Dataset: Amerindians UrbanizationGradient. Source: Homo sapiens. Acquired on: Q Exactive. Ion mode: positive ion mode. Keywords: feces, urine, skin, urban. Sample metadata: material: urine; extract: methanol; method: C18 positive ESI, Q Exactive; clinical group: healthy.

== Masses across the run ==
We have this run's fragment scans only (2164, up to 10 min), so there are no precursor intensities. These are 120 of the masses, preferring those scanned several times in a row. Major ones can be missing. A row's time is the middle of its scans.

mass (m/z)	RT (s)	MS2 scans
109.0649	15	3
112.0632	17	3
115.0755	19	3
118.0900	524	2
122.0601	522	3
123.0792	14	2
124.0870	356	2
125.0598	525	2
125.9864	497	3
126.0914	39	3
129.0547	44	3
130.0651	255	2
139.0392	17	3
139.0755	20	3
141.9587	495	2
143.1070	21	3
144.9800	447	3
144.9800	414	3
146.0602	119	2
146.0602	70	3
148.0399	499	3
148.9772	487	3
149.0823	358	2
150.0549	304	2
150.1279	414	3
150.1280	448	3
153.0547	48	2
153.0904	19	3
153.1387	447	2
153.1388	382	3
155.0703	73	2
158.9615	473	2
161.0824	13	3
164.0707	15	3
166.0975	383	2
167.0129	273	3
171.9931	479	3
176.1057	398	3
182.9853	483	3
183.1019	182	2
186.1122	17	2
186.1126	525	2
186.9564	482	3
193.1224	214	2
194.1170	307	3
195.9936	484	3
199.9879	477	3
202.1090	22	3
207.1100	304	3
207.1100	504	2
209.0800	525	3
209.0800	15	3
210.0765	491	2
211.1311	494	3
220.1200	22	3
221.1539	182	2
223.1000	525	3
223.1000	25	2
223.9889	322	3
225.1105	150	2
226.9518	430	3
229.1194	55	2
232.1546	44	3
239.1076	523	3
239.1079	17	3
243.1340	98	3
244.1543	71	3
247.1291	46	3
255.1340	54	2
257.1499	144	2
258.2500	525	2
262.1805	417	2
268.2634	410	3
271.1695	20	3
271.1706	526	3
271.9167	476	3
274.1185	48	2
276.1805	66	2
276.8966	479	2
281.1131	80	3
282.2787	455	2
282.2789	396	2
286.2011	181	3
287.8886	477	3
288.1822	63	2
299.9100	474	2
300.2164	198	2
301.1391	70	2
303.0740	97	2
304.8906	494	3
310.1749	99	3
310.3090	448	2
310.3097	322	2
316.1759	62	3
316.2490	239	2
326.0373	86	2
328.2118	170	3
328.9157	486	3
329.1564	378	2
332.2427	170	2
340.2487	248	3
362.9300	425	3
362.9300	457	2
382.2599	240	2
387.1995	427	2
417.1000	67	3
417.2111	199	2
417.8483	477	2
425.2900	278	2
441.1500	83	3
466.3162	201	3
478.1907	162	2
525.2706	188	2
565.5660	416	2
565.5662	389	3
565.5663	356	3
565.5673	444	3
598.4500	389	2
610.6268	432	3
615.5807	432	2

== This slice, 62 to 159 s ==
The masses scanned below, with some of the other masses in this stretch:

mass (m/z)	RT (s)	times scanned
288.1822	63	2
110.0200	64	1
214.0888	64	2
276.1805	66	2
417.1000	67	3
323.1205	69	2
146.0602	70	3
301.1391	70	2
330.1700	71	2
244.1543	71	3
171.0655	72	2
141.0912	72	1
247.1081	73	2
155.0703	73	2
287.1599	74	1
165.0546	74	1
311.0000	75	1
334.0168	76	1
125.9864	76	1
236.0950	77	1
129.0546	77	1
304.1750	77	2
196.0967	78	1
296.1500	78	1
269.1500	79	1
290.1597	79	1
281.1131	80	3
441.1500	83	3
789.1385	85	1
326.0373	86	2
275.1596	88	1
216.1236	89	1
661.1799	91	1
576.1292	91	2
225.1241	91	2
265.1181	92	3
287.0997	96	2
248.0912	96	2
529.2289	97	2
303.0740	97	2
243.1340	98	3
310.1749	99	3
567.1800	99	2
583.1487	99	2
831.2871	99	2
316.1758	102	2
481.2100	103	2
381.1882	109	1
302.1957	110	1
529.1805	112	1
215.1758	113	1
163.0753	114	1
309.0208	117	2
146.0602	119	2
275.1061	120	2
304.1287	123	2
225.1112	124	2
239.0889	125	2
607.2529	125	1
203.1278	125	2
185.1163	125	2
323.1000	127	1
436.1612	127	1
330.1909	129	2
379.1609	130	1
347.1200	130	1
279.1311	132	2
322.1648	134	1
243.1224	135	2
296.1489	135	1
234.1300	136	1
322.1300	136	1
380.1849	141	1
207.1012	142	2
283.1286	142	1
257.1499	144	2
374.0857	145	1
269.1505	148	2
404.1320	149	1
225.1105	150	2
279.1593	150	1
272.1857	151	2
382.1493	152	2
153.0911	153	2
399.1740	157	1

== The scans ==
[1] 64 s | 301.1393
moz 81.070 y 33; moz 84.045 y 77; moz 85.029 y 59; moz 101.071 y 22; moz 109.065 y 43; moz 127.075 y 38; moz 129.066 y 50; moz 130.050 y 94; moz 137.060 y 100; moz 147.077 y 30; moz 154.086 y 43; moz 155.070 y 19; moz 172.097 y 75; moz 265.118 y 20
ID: C13H21N2O6+; most likely C13H20N2O6 as [M+H]+. No structure assigned. Class: Carboxylic acids and derivatives.
Peak assignments:
- 81.070 C6H9+
- 84.045 C4H6NO+
- 85.029 C4H5O2+
- 101.071 C4H9N2O+
- 109.065 C7H9O+ (C6H12N2O5 lost)
- 127.075 C7H11O2+ (C6H10N2O4 lost)
- 129.066 C5H9N2O2+ (C8H12O4 lost)
- 130.050 C5H8NO3+ (C8H13NO3 lost)
- 137.060 C8H9O2+ (C5H12N2O4 lost)
- 147.077 C5H11N2O3+ (C8H10O3 lost)
- 154.086 C8H12NO2+ (C5H9NO4 lost)
- 155.070 C8H11O3+ (C5H10N2O3 lost)
- 172.097 C8H14NO3+ (C5H7NO3 lost)
- 265.118 C13H17N2O4+ (2 H2O lost)

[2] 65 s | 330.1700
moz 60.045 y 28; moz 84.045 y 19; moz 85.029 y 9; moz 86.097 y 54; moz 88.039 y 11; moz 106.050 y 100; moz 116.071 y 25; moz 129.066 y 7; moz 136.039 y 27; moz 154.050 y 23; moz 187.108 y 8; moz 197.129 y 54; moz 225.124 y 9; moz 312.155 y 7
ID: Tentative composition C19H24NO4+. This ion alone may not settle the call.
Peak assignments:
- 60.045 C2H6NO+
- 84.045 C4H6NO+
- 85.029 C4H5O2+
- 86.097 C5H12N+
- 88.039 C3H6NO2+
- 106.050 C3H8NO3+
- 116.071 C5H10NO2+
- 136.039 C7H6NO2+ (C12H18O2 lost)
- 154.050 C7H8NO3+ (C12H16O lost)

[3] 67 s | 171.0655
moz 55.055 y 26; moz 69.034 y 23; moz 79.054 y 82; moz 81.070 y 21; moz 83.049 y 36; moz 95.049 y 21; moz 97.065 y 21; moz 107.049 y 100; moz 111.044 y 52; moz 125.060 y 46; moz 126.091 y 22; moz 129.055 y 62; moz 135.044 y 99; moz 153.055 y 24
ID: Level 4: C8H11O4+.
Peak assignments:
- 55.055 C4H7+ (C4H4O4 lost)
- 69.034 C4H5O+ (C4H6O3 lost)
- 79.054 C6H7+ (C2H4O4 lost)
- 81.070 C6H9+ (C2H2O4 lost)
- 83.049 C5H7O+ (C3H4O3 lost)
- 95.049 C6H7O+ (C2H4O3 lost)
- 97.065 C6H9O+ (C2H2O3 lost)
- 107.049 C7H7O+ (CH2O2 + H2O lost)
- 111.044 C6H7O2+ (C2H4O2 lost)
- 125.060 C7H9O2+ (CH2O2 lost)
- 129.055 C6H9O3+ (C2H2O lost)
- 135.044 C8H7O2+ (2 H2O lost)
- 153.055 C8H9O3+ (H2O lost)

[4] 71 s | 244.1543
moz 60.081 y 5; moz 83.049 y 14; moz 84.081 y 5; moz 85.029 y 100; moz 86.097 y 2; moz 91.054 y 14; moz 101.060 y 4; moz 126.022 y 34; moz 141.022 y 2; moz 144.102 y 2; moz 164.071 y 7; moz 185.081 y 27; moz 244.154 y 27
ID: Fragments are those of a acylcarnitine. Mass fits CAR 5:1, C12H21NO4, as [M+H]+.
Peak assignments:
- 60.081 C3H10N+ (C9H12O4 lost)
- 83.049 C5H7O+ (C7H15NO3 lost)
- 84.081 C5H10N+ (C7H12O4 lost)
- 85.029 C4H5O2+ (C8H17NO2 lost)
- 91.054 C7H7+
- 101.060 C5H9O2+ (C7H13NO2 lost)
- 164.071 C9H10NO2+
- 185.081 C9H13O4+ (C3H9N lost)
- 244.154 C12H22NO4+ (precursor)

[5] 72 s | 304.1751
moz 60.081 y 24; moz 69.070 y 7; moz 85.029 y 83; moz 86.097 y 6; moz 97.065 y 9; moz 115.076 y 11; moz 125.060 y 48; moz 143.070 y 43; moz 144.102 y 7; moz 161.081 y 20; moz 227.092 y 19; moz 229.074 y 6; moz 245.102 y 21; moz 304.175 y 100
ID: Level 3: CAR 7:1;O2 | C14H25NO6 | [M+H]+.
Peak assignments:
- 60.081 C3H10N+
- 69.070 C5H9+
- 85.029 C4H5O2+
- 86.097 C5H12N+
- 97.065 C6H9O+
- 115.076 C6H11O2+ (C8H15NO4 lost)
- 125.060 C7H9O2+ (C7H17NO4 lost)
- 143.070 C7H11O3+ (C7H15NO3 lost)
- 144.102 C7H14NO2+ (C7H12O4 lost)
- 161.081 C7H13O4+ (C7H13NO2 lost)
- 227.092 C11H15O5+
- 245.102 C11H17O6+ (C3H9N lost)
- 304.175 C14H26NO6+ (precursor)

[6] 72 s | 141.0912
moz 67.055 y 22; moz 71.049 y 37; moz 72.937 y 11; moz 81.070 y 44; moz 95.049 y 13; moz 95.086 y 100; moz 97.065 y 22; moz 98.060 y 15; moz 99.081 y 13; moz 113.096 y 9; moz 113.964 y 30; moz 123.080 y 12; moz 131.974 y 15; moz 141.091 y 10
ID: The ion is C8H13O2+.
Peak assignments:
- 67.055 C5H7+ (C3H6O2 lost)
- 71.049 C4H7O+ (C4H6O lost)
- 81.070 C6H9+ (C2H4O2 lost)
- 95.049 C6H7O+ (C2H6O lost)
- 95.086 C7H11+ (CH2O2 lost)
- 97.065 C6H9O+ (C2H4O lost)
- 99.081 C6H11O+ (C2H2O lost)
- 113.096 C7H13O+ (CO lost)
- 123.080 C8H11O+ (H2O lost)
- 141.091 C8H13O2+ (precursor)

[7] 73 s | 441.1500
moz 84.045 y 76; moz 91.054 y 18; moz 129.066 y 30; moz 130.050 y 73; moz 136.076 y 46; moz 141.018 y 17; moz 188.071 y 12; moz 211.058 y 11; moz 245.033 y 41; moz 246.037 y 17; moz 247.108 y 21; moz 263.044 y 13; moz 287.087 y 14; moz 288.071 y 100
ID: C19H25N2O10+; most likely C19H24N2O10 as [M+H]+. No structure assigned. Class: Carboxylic acids and derivatives.
Peak assignments:
- 84.045 C4H6NO+
- 91.054 C7H7+
- 129.066 C5H9N2O2+
- 130.050 C5H8NO3+
- 136.076 C8H10NO+
- 141.018 C6H5O4+
- 188.071 C11H10NO2+
- 245.033 C12H7NO5+•
- 247.108 C13H15N2O3+ (C6H10O7 lost)
- 263.044 C12H9NO6+•
- 287.087 C11H15N2O7+ (C8H10O3 lost)
- 288.071 C11H14NO8+ (C8H11NO2 lost)
Ranked candidates for C19H24N2O10 [M+H]+:
- NC(=O)CCC(NC(=O)Cc1ccccc1)C(=O)OC1OC(C(=O)O)C(O)C(O)C1O (in silico) 13%
- other 87%

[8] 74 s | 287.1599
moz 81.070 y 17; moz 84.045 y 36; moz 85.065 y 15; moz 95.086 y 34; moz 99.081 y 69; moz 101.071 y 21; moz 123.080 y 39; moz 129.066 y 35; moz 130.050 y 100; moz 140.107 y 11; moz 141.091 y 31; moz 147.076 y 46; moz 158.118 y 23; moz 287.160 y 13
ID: C13H23N2O5+; most likely C13H22N2O5 as [M+H]+. No structure assigned. Class: Carboxylic acids and derivatives.
Peak assignments:
- 81.070 C6H9+
- 84.045 C4H6NO+
- 85.065 C5H9O+
- 95.086 C7H11+ (C6H12N2O5 lost)
- 99.081 C6H11O+ (C7H12N2O4 lost)
- 101.071 C4H9N2O+ (C9H14O4 lost)
- 123.080 C8H11O+ (C5H12N2O4 lost)
- 129.066 C5H9N2O2+ (C8H14O3 lost)
- 130.050 C5H8NO3+ (C8H15NO2 lost)
- 140.107 C8H14NO+ (C5H9NO4 lost)
- 141.091 C8H13O2+ (C5H10N2O3 lost)
- 147.076 C5H11N2O3+ (C8H12O2 lost)
- 158.118 C8H16NO2+ (C5H7NO3 lost)
- 287.160 C13H23N2O5+ (precursor)

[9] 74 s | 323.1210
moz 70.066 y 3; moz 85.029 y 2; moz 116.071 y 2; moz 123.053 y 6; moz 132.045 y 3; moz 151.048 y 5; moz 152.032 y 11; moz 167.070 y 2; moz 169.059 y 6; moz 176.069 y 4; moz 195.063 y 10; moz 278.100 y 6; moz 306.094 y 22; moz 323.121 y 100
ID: Appears at about the same time as scan 1, and the two masses fit one molecule, C13H20N2O6, as [M+H]+ there and [M+Na]+ here. So this ion is probably C13H20N2NaO6+.
Peak assignments:
- 70.066 C4H8N+
- 85.029 C4H5O2+
- 116.071 C5H10NO2+
- 123.053 C4H8N2NaO+
- 132.045 C8H6NO+
- 151.048 C5H8N2NaO2+ (C8H12O4 lost)
- 152.032 C5H7NNaO3+ (C8H13NO3 lost)
- 167.070 C9H11O3+ (C4H9N2NaO3 lost)
- 169.059 C5H10N2NaO3+ (C8H10O3 lost)
- 176.069 C8H11NNaO2+ (C5H9NO4 lost)
- 195.063 C8H12NaO4+ (C5H8N2O2 lost)
- 278.100 C12H17NNaO5+ (CH3NO lost)
- 306.094 C13H17NNaO6+ (NH3 lost)
- 323.121 C13H20N2NaO6+ (precursor)

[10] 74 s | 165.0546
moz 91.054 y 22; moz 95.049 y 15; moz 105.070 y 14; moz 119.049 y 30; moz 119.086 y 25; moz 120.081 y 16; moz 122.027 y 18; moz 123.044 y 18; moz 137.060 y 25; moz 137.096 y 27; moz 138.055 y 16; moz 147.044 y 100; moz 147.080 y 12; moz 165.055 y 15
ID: Neutral losses: H2O to 147.044, CO to 137.060, CH2O2 to 119.049, C2H2O3 to 91.054. Ranked ion formulas (unconfirmed): C9H9O3+ 0.93. If C9H9O3+: assigned ions: 147.044 C9H7O2+, 137.060 C8H9O2+, 123.044 C7H7O2+, 119.049 C8H7O+, 95.049 C6H7O+, 91.054 C7H7+. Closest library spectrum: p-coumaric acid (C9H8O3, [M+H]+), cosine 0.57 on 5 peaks; too weak to name it.

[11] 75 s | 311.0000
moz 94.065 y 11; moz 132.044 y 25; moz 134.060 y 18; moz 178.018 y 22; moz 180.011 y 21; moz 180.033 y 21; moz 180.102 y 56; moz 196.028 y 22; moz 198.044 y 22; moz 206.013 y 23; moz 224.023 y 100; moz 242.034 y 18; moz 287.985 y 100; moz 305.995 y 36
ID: Probably not a sample metabolite as such: calcium adduct ion, CaC10H11N2O5S+.

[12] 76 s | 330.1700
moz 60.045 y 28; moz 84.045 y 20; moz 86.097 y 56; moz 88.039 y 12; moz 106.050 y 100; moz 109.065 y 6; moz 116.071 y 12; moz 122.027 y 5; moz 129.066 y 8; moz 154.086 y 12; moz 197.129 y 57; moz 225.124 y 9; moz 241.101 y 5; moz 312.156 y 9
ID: Fragments with one fitting formula: 129.066 C5H9N2O2+, 116.071 C5H10NO2+, 106.050 C3H8NO3+, 88.039 C3H6NO2+, 86.097 C5H12N+, 84.045 C4H6NO+, 60.045 C2H6NO+. Possible markers: 86.097 (leucine or isoleucine immonium), 84.045 (glutamate or glutamine fragment).

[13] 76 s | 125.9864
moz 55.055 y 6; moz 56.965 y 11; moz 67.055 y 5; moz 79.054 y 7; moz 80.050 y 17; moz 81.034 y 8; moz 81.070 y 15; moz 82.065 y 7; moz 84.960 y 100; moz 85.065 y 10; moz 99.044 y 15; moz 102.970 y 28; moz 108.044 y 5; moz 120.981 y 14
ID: Probably not a sample metabolite as such: calcium adduct ion, CaC3H4NO2+.

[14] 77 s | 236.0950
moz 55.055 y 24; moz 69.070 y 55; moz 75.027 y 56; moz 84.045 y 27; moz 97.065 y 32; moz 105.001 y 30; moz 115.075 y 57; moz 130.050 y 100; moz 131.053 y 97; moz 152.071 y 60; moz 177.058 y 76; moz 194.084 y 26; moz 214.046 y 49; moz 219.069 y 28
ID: C9H18NO4S+; most likely C9H17NO4S as [M+H]+. No structure assigned. Class: Carboxylic acids and derivatives.
Peak assignments:
- 55.055 C4H7+ (C5H11NO4S lost)
- 69.070 C5H9+ (C4H9NO4S lost)
- 75.027 C3H7S+ (C6H11NO4 lost)
- 84.045 C4H6NO+ (C5H12O3S lost)
- 97.065 C6H9O+ (C3H9NO3S lost)
- 105.001 C3H5O2S+ (C6H13NO2 lost)
- 115.075 C6H11O2+ (C3H7NO2S lost)
- 130.050 C5H8NO3+ (C4H10OS lost)
- 131.053 C6H11OS+ (C3H7NO3 lost)
- 152.071 C8H10NO2+
- 177.058 C7H13O3S+ (C2H5NO lost)
- 194.084 C7H16NO3S+ (C2H2O lost)
- 219.069 C9H15O4S+ (NH3 lost)
Ranked candidates for C9H17NO4S [M+H]+:
- 2-acetamido-3-(4-hydroxybutan-2-ylsulfanyl)propanoic acid, CC(=O)NC(CSC(C)CCO)C(=O)O 6%
- N-acetyl-S-(3-hydroxypropyl-1-methyl)-cysteine, CC(=O)NC(CSCCCCO)C(=O)O 5%
- other 89%

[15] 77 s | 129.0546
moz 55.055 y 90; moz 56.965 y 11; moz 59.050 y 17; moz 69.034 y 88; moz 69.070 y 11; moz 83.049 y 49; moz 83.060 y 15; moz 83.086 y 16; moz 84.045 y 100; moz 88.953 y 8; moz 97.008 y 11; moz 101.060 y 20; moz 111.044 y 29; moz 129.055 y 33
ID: The ion is C6H9O3+. Possibly formed in the source.
Peak assignments:
- 55.055 C4H7+ (C2H2O3 lost)
- 59.050 C3H7O+ (C3H2O2 lost)
- 69.034 C4H5O+ (C2H4O2 lost)
- 83.049 C5H7O+ (CH2O2 lost)
- 101.060 C5H9O2+ (CO lost)
- 111.044 C6H7O2+ (H2O lost)
- 129.055 C6H9O3+ (precursor)

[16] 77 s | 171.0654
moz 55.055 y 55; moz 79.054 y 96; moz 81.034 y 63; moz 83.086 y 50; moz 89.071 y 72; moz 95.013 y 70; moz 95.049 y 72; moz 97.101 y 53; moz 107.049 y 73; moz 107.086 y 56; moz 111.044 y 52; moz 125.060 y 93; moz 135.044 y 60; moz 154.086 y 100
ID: The ion is C8H11O4+.
Peak assignments:
- 55.055 C4H7+ (C4H4O4 lost)
- 79.054 C6H7+ (C2H4O4 lost)
- 81.034 C5H5O+ (C3H6O3 lost)
- 83.086 C6H11+ (C2O4 lost)
- 95.013 C5H3O2+ (C3H8O2 lost)
- 95.049 C6H7O+ (C2H4O3 lost)
- 107.049 C7H7O+ (CH2O2 + H2O lost)
- 111.044 C6H7O2+ (C2H4O2 lost)
- 125.060 C7H9O2+ (CH2O2 lost)
- 135.044 C8H7O2+ (2 H2O lost)

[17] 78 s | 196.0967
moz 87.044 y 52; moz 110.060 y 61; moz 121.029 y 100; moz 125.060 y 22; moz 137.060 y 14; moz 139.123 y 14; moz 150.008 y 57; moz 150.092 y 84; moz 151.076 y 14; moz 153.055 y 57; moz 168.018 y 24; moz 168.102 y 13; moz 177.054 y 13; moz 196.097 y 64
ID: C10H14NO3+; most likely C10H13NO3 as [M+H]+. No structure assigned.
Peak assignments:
- 87.044 C4H7O2+ (C6H7NO lost)
- 110.060 C6H8NO+ (C4H6O2 lost)
- 121.029 C7H5O2+ (C3H9NO lost)
- 125.060 C7H9O2+ (C3H5NO lost)
- 137.060 C8H9O2+ (C2H5NO lost)
- 150.092 C9H12NO+ (CH2O2 lost)
- 151.076 C9H11O2+ (CH3NO lost)
- 153.055 C8H9O3+ (C2H5N lost)
- 168.102 C9H14NO2+ (CO lost)
- 196.097 C10H14NO3+ (precursor)

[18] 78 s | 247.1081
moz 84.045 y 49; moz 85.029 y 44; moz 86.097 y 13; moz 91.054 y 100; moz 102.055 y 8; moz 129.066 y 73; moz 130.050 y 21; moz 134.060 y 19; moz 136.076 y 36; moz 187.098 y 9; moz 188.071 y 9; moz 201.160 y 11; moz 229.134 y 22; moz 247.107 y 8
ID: C13H15N2O3+; most likely C13H14N2O3 as [M+H]+. No structure assigned.
Peak assignments:
- 84.045 C4H6NO+ (C9H9NO2 lost)
- 85.029 C4H5O2+ (C9H10N2O lost)
- 91.054 C7H7+ (C6H8N2O3 lost)
- 102.055 C4H8NO2+ (C9H7NO lost)
- 129.066 C5H9N2O2+ (C8H6O lost)
- 130.050 C5H8NO3+ (C8H7N lost)
- 134.060 C8H8NO+ (C5H7NO2 lost)
- 136.076 C8H10NO+ (C5H5NO2 lost)
- 188.071 C11H10NO2+ (C2H5NO lost)
- 247.107 C13H15N2O3+ (precursor)
Ranked candidates:
- Antineoplaston A10, O=C1CCC(NC(=O)Cc2ccccc2)C(=O)N1 as [M+H]+ 48%
- Phenylacetylglutamine, NC(=O)CCC(NC(=O)Cc1ccccc1)C(=O)O as [M+H-H2O]+ 26%
- other 26%

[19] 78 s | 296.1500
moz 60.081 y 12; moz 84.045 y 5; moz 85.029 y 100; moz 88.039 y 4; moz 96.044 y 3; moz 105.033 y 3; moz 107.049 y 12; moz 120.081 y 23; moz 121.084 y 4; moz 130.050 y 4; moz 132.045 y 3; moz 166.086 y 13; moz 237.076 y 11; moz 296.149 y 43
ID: C15H22NO5+; most likely C15H21NO5 as [M+H]+. No structure assigned.
Peak assignments:
- 60.081 C3H10N+
- 84.045 C4H6NO+
- 85.029 C4H5O2+
- 107.049 C7H7O+ (C8H15NO4 lost)
- 120.081 C8H10N+ (C7H12O5 lost)
- 130.050 C5H8NO3+ (C10H14O2 lost)
- 166.086 C9H12NO2+ (C6H10O3 lost)
- 237.076 C12H13O5+ (C3H9N lost)
- 296.149 C15H22NO5+ (precursor)
Ranked candidates for C15H21NO5 [M+H]+:
- 4-hydroxyphenylacetoylcarnitine, C[N+](C)(C)CC(CC(=O)[O-])OC(=O)Cc1ccc(O)cc1 25%
- C[N+](C)(C)CC(CC(=O)[O-])OC(=O)Cc1cccc(O)c1 (in silico) 3%
- other 72%

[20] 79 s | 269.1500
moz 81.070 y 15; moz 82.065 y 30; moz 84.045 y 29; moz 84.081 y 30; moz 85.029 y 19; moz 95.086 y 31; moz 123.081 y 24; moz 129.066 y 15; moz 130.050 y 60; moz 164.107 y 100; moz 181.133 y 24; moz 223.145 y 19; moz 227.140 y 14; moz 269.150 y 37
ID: C13H21N2O4+; most likely C13H20N2O4 as [M+H]+. No structure assigned. Class: Carboxylic acids and derivatives.
Peak assignments:
- 81.070 C6H9+ (C7H12N2O4 lost)
- 82.065 C5H8N+ (C8H13NO4 lost)
- 84.045 C4H6NO+ (C9H15NO3 lost)
- 84.081 C5H10N+ (C8H11NO4 lost)
- 85.029 C4H5O2+ (C9H16N2O2 lost)
- 95.086 C7H11+ (C6H10N2O4 lost)
- 123.081 C8H11O+ (C5H10N2O3 lost)
- 129.066 C5H9N2O2+ (C8H12O2 lost)
- 130.050 C5H8NO3+ (C8H13NO lost)
- 164.107 C10H14NO+ (C3H7NO3 lost)
- 181.133 C10H17N2O+ (C3H4O3 lost)
- 223.145 C12H19N2O2+ (CH2O2 lost)
- 227.140 C11H19N2O3+ (C2H2O lost)
- 269.150 C13H21N2O4+ (precursor)

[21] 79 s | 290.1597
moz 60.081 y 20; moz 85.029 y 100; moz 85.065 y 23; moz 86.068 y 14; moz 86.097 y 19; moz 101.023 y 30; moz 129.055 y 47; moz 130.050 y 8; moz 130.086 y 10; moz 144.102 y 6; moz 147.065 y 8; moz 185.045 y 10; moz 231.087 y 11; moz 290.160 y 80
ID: [M+H]+ of CAR 6:1;O2, C13H23NO6 (rule-based lipid annotation).
Peak assignments:
- 60.081 C3H10N+
- 85.029 C4H5O2+
- 85.065 C5H9O+
- 86.097 C5H12N+
- 101.023 C4H5O3+ (C9H19NO3 lost)
- 129.055 C6H9O3+ (C7H15NO3 lost)
- 130.050 C5H8NO3+ (C8H16O3 lost)
- 130.086 C6H12NO2+ (C7H12O4 lost)
- 144.102 C7H14NO2+ (C6H10O4 lost)
- 147.065 C6H11O4+ (C7H13NO2 lost)
- 231.087 C10H15O6+ (C3H9N lost)
- 290.160 C13H24NO6+ (precursor)

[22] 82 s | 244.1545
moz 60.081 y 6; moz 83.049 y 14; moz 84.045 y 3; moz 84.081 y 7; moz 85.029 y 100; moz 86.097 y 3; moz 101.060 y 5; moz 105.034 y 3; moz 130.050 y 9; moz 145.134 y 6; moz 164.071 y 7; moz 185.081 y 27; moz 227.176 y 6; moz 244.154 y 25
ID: acylcarnitine; CAR 5:1; C12H21NO4; [M+H]+. Double-bond position and branching are not determined.
Peak assignments:
- 60.081 C3H10N+ (C9H12O4 lost)
- 83.049 C5H7O+ (C7H15NO3 lost)
- 84.081 C5H10N+ (C7H12O4 lost)
- 85.029 C4H5O2+ (C8H17NO2 lost)
- 101.060 C5H9O2+ (C7H13NO2 lost)
- 130.050 C5H8NO3+ (C7H14O lost)
- 164.071 C9H10NO2+
- 185.081 C9H13O4+ (C3H9N lost)
- 244.154 C12H22NO4+ (precursor)

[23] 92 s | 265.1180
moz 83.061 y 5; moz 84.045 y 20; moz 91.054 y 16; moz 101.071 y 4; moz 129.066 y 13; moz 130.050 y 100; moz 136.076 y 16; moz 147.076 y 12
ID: [M+H]+, C13H16N2O4, NC(=O)CCC(NC(=O)Cc1ccccc1)C(=O)O, Phenylacetylglutamine [level 2]. (Organic acids and derivatives / Carboxylic acids and derivatives).
Peak assignments:
- 83.061 C4H7N2+ (C9H10O4 lost)
- 84.045 C4H6NO+ (C9H11NO3 lost)
- 91.054 C7H7+ benzyl/tropylium
- 101.071 C4H9N2O+ (C9H8O3 lost)
- 129.066 C5H9N2O2+ (C8H8O2 lost)
- 130.050 C5H8NO3+ (piece *C(CCC(N)=O)C(=O)O)
- 136.076 C8H10NO+ (piece *NC(=O)Cc1ccccc1)
- 147.076 C5H11N2O3+ (piece *NC(CCC(N)=O)C(=O)O)

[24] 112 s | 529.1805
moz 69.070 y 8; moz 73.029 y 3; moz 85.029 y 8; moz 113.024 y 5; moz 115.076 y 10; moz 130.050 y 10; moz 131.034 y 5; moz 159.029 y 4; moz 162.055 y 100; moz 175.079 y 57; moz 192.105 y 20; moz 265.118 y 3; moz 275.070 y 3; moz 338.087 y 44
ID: Fragments with one fitting formula: 130.050 C5H8NO3+, 113.024 C5H5O3+, 85.029 C4H5O2+, 69.070 C5H9+.

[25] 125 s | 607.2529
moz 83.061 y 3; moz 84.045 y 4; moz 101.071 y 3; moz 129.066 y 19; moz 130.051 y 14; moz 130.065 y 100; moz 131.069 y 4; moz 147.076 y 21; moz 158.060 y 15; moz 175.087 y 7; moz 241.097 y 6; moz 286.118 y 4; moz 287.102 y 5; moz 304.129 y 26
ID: The ion is C30H35N6O8+. Class: Carboxylic acids and derivatives.
Peak assignments:
- 129.066 C5H9N2O2+
- 130.051 C5H8NO3+
- 130.065 C9H8N+
- 147.076 C5H11N2O3+
- 158.060 C10H8NO+
- 175.087 C10H11N2O+
- 241.097 C14H13N2O2+
- 286.118 C15H16N3O3+
- 287.102 C15H15N2O4+
- 304.129 C15H18N3O4+

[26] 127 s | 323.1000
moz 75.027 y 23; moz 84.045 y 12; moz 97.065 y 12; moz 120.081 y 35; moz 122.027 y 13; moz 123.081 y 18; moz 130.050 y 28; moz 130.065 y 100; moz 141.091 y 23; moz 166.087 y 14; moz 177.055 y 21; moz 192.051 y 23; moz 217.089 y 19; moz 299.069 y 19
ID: Fragments with one fitting formula: 130.065 C9H8N+, 130.050 C5H8NO3+, 120.081 C8H10N+, 84.045 C4H6NO+. Possible markers: 130.065 (indole methylene), 120.081 (phenylalanine immonium). Ranked ion formulas (unconfirmed): C11H20N2O7P+ 0.20.

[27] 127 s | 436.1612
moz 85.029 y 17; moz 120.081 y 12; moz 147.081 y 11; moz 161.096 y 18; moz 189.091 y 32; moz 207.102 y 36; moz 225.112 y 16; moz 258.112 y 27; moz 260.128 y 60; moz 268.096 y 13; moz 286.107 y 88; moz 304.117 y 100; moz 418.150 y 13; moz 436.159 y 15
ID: The ion is C21H26NO9+.
Peak assignments:
- 85.029 C4H5O2+
- 120.081 C8H10N+
- 147.081 C10H11O+
- 161.096 C11H13O+
- 189.091 C12H13O2+
- 207.102 C12H15O3+
- 225.112 C12H17O4+
- 258.112 C15H16NO3+ (C6H10O6 lost)
- 260.128 C15H18NO3+ (C6H8O6 lost)
- 268.096 C16H14NO3+ (C5H12O6 lost)
- 286.107 C16H16NO4+ (C5H10O5 lost)
- 304.117 C16H18NO5+ (C5H8O4 lost)
- 418.150 C21H24NO8+ (H2O lost)
- 436.159 C21H26NO9+ (precursor)

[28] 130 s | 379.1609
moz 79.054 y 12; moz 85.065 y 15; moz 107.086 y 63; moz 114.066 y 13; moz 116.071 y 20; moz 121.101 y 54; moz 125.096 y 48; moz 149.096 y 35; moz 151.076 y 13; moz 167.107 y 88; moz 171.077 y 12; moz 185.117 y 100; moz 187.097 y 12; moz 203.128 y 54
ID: C16H27O10+; most likely C16H26O10 as [M+H]+. No structure assigned.
Peak assignments:
- 79.054 C6H7+
- 85.065 C5H9O+
- 107.086 C8H11+
- 121.101 C9H13+
- 125.096 C8H13O+
- 149.096 C10H13O+
- 151.076 C9H11O2+
- 167.107 C10H15O2+
- 185.117 C10H17O3+ (C6H10O7 lost)
- 187.097 C9H15O4+ (C7H12O6 lost)
- 203.128 C10H19O4+ (C6H8O6 lost)

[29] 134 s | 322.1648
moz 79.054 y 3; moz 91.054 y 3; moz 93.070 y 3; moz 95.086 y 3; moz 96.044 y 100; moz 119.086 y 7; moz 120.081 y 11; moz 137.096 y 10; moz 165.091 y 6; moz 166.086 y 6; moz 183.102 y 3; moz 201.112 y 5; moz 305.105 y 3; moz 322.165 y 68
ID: The ion is C17H24NO5+.
Peak assignments:
- 96.044 C5H6NO+
- 119.086 C9H11+
- 120.081 C8H10N+
- 137.096 C9H13O+ (C8H11NO4 lost)
- 165.091 C10H13O2+ (C7H11NO3 lost)
- 166.086 C9H12NO2+ (C8H12O3 lost)
- 201.112 C10H17O4+ (C7H7NO lost)
- 322.165 C17H24NO5+ (precursor)

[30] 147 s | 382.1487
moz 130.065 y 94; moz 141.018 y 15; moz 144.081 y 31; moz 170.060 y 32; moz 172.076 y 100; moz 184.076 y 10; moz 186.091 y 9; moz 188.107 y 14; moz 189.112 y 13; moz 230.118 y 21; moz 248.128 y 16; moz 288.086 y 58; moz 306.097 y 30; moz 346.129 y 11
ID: C18H24NO8+; most likely C18H23NO8 as [M+H]+. No structure assigned.
Peak assignments:
- 130.065 C9H8N+
- 141.018 C6H5O4+
- 144.081 C10H10N+
- 170.060 C11H8NO+
- 172.076 C11H10NO+
- 184.076 C12H10NO+ (C6H14O7 lost)
- 186.091 C12H12NO+ (C6H12O7 lost)
- 188.107 C12H14NO+ (C6H10O7 lost)
- 189.112 C9H17O4+ (C9H7NO4 lost)
- 230.118 C14H16NO2+ (C4H8O6 lost)
- 248.128 C14H18NO3+ (C4H6O5 lost)
- 288.086 C15H14NO5+
- 306.097 C15H16NO6+ (C3H8O2 lost)
- 346.129 C18H20NO6+ (2 H2O lost)
Ranked candidates for C18H23NO8 [M+H]+:
- CC(O)C(O)Cc1cn(C2OC(C(=O)O)C(O)C(O)C2O)c2ccccc12 (in silico) 15%
- other 85%

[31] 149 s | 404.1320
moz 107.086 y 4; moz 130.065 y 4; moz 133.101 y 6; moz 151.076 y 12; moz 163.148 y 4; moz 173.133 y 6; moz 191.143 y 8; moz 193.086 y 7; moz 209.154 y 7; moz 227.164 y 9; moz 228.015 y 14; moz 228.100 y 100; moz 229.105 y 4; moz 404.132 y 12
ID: Comes out with scan 30, and the two masses fit one molecule, C18H23NO8, as [M+H]+ there and [M+Na]+ here. So this ion is probably C18H23NNaO8+.
Peak assignments:
- 130.065 C9H8N+
- 133.101 C10H13+
- 151.076 C9H11O2+
- 173.133 C13H17+
- 191.143 C13H19O+
- 193.086 C11H13O3+
- 209.154 C13H21O2+ (C5H2NNaO6 lost)
- 228.015 C8H6NO7+ (C10H17NaO lost)
- 228.100 C12H15NNaO2+ (C6H8O6 lost)
- 404.132 C18H23NNaO8+ (precursor)

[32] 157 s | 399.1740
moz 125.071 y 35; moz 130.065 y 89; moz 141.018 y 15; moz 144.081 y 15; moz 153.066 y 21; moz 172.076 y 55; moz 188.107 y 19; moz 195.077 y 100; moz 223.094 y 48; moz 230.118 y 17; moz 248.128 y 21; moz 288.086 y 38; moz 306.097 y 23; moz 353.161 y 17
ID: Fragments with one fitting formula: 144.081 C10H10N+, 130.065 C9H8N+. Possible markers: 130.065 (indole methylene).

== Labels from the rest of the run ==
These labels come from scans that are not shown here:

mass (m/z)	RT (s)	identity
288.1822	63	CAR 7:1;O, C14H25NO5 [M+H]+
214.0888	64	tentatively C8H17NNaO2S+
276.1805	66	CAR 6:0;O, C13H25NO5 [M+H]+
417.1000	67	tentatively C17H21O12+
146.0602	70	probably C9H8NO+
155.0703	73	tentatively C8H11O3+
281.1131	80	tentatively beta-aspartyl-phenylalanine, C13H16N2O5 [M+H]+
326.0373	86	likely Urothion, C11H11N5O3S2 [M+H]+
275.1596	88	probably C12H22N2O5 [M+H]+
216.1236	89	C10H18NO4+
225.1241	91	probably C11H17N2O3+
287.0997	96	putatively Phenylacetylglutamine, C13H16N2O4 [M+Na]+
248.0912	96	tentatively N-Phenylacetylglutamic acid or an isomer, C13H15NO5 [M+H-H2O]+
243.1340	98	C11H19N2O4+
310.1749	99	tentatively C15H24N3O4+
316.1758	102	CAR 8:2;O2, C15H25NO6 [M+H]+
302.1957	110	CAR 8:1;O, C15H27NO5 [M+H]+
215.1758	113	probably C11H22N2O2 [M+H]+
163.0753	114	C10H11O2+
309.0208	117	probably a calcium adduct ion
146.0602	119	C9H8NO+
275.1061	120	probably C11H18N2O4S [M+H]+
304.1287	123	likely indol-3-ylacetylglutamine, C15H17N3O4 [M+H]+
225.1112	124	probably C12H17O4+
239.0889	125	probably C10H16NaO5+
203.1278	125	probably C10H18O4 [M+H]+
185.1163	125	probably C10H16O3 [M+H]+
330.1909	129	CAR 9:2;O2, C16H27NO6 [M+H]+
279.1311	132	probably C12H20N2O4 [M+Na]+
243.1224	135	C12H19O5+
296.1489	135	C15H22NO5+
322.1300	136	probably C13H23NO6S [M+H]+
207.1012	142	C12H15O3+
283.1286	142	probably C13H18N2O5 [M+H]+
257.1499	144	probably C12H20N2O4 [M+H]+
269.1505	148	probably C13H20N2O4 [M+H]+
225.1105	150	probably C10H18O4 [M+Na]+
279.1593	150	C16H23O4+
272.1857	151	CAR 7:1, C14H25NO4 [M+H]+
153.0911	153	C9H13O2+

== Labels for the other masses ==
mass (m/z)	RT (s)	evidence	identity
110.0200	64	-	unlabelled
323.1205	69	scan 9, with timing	probably [M+Na]+ of the molecule that gives 301.1391 (C13H20N2O6)
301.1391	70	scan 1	probably C13H20N2O6 [M+H]+
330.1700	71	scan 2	tentatively C19H24NO4+
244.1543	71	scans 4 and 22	CAR 5:1, C12H21NO4 [M+H]+
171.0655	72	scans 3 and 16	C8H11O4+
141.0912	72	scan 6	C8H13O2+
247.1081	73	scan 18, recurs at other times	probably C13H14N2O3 [M+H]+ (perhaps background, or a peak's tail)
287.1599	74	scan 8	probably C13H22N2O5 [M+H]+
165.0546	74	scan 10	unlabelled
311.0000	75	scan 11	probably a calcium adduct ion
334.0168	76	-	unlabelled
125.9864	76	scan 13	probably a calcium adduct ion
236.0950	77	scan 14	probably C9H17NO4S [M+H]+
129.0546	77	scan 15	C6H9O3+
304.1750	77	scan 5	CAR 7:1;O2, C14H25NO6 [M+H]+
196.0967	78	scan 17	probably C10H13NO3 [M+H]+
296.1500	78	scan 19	probably C15H21NO5 [M+H]+
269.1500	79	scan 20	probably C13H20N2O4 [M+H]+
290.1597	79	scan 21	CAR 6:1;O2, C13H23NO6 [M+H]+
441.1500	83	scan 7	probably C19H24N2O10 [M+H]+
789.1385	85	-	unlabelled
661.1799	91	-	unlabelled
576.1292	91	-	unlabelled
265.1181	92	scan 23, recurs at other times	putatively Phenylacetylglutamine, C13H16N2O4 [M+H]+ (perhaps background, or a peak's tail)
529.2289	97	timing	probably [2M+H]+ of the molecule that gives 287.0997 (putatively Phenylacetylglutamine)
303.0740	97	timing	probably [M+K]+ of the molecule that gives 287.0997 (putatively Phenylacetylglutamine)
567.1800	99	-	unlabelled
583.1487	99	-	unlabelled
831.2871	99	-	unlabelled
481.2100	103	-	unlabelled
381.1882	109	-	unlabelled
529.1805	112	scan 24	unlabelled
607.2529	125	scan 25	C30H35N6O8+
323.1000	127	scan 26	unlabelled
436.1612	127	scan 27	C21H26NO9+
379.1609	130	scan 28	probably C16H26O10 [M+H]+
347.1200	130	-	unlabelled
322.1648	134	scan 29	C17H24NO5+
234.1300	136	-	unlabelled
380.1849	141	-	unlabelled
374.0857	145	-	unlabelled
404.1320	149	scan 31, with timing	probably [M+Na]+ of the molecule that gives 382.1493 (C18H23NO8)
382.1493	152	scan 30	probably C18H23NO8 [M+H]+
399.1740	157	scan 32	unlabelled

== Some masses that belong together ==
- At 70 s, 2 masses probably come from one molecule, C13H20N2O6: 301.1391 [M+H]+ and 323.1205 [M+Na]+.
- At 96 s, 3 masses probably come from one molecule, putatively Phenylacetylglutamine (C13H16N2O4): 287.0997 [M+Na]+, 303.0740 [M+K]+ and 529.2289 [2M+H]+.
- At 152 s, 2 masses probably come from one molecule, C18H23NO8: 382.1493 [M+H]+ and 404.1320 [M+Na]+.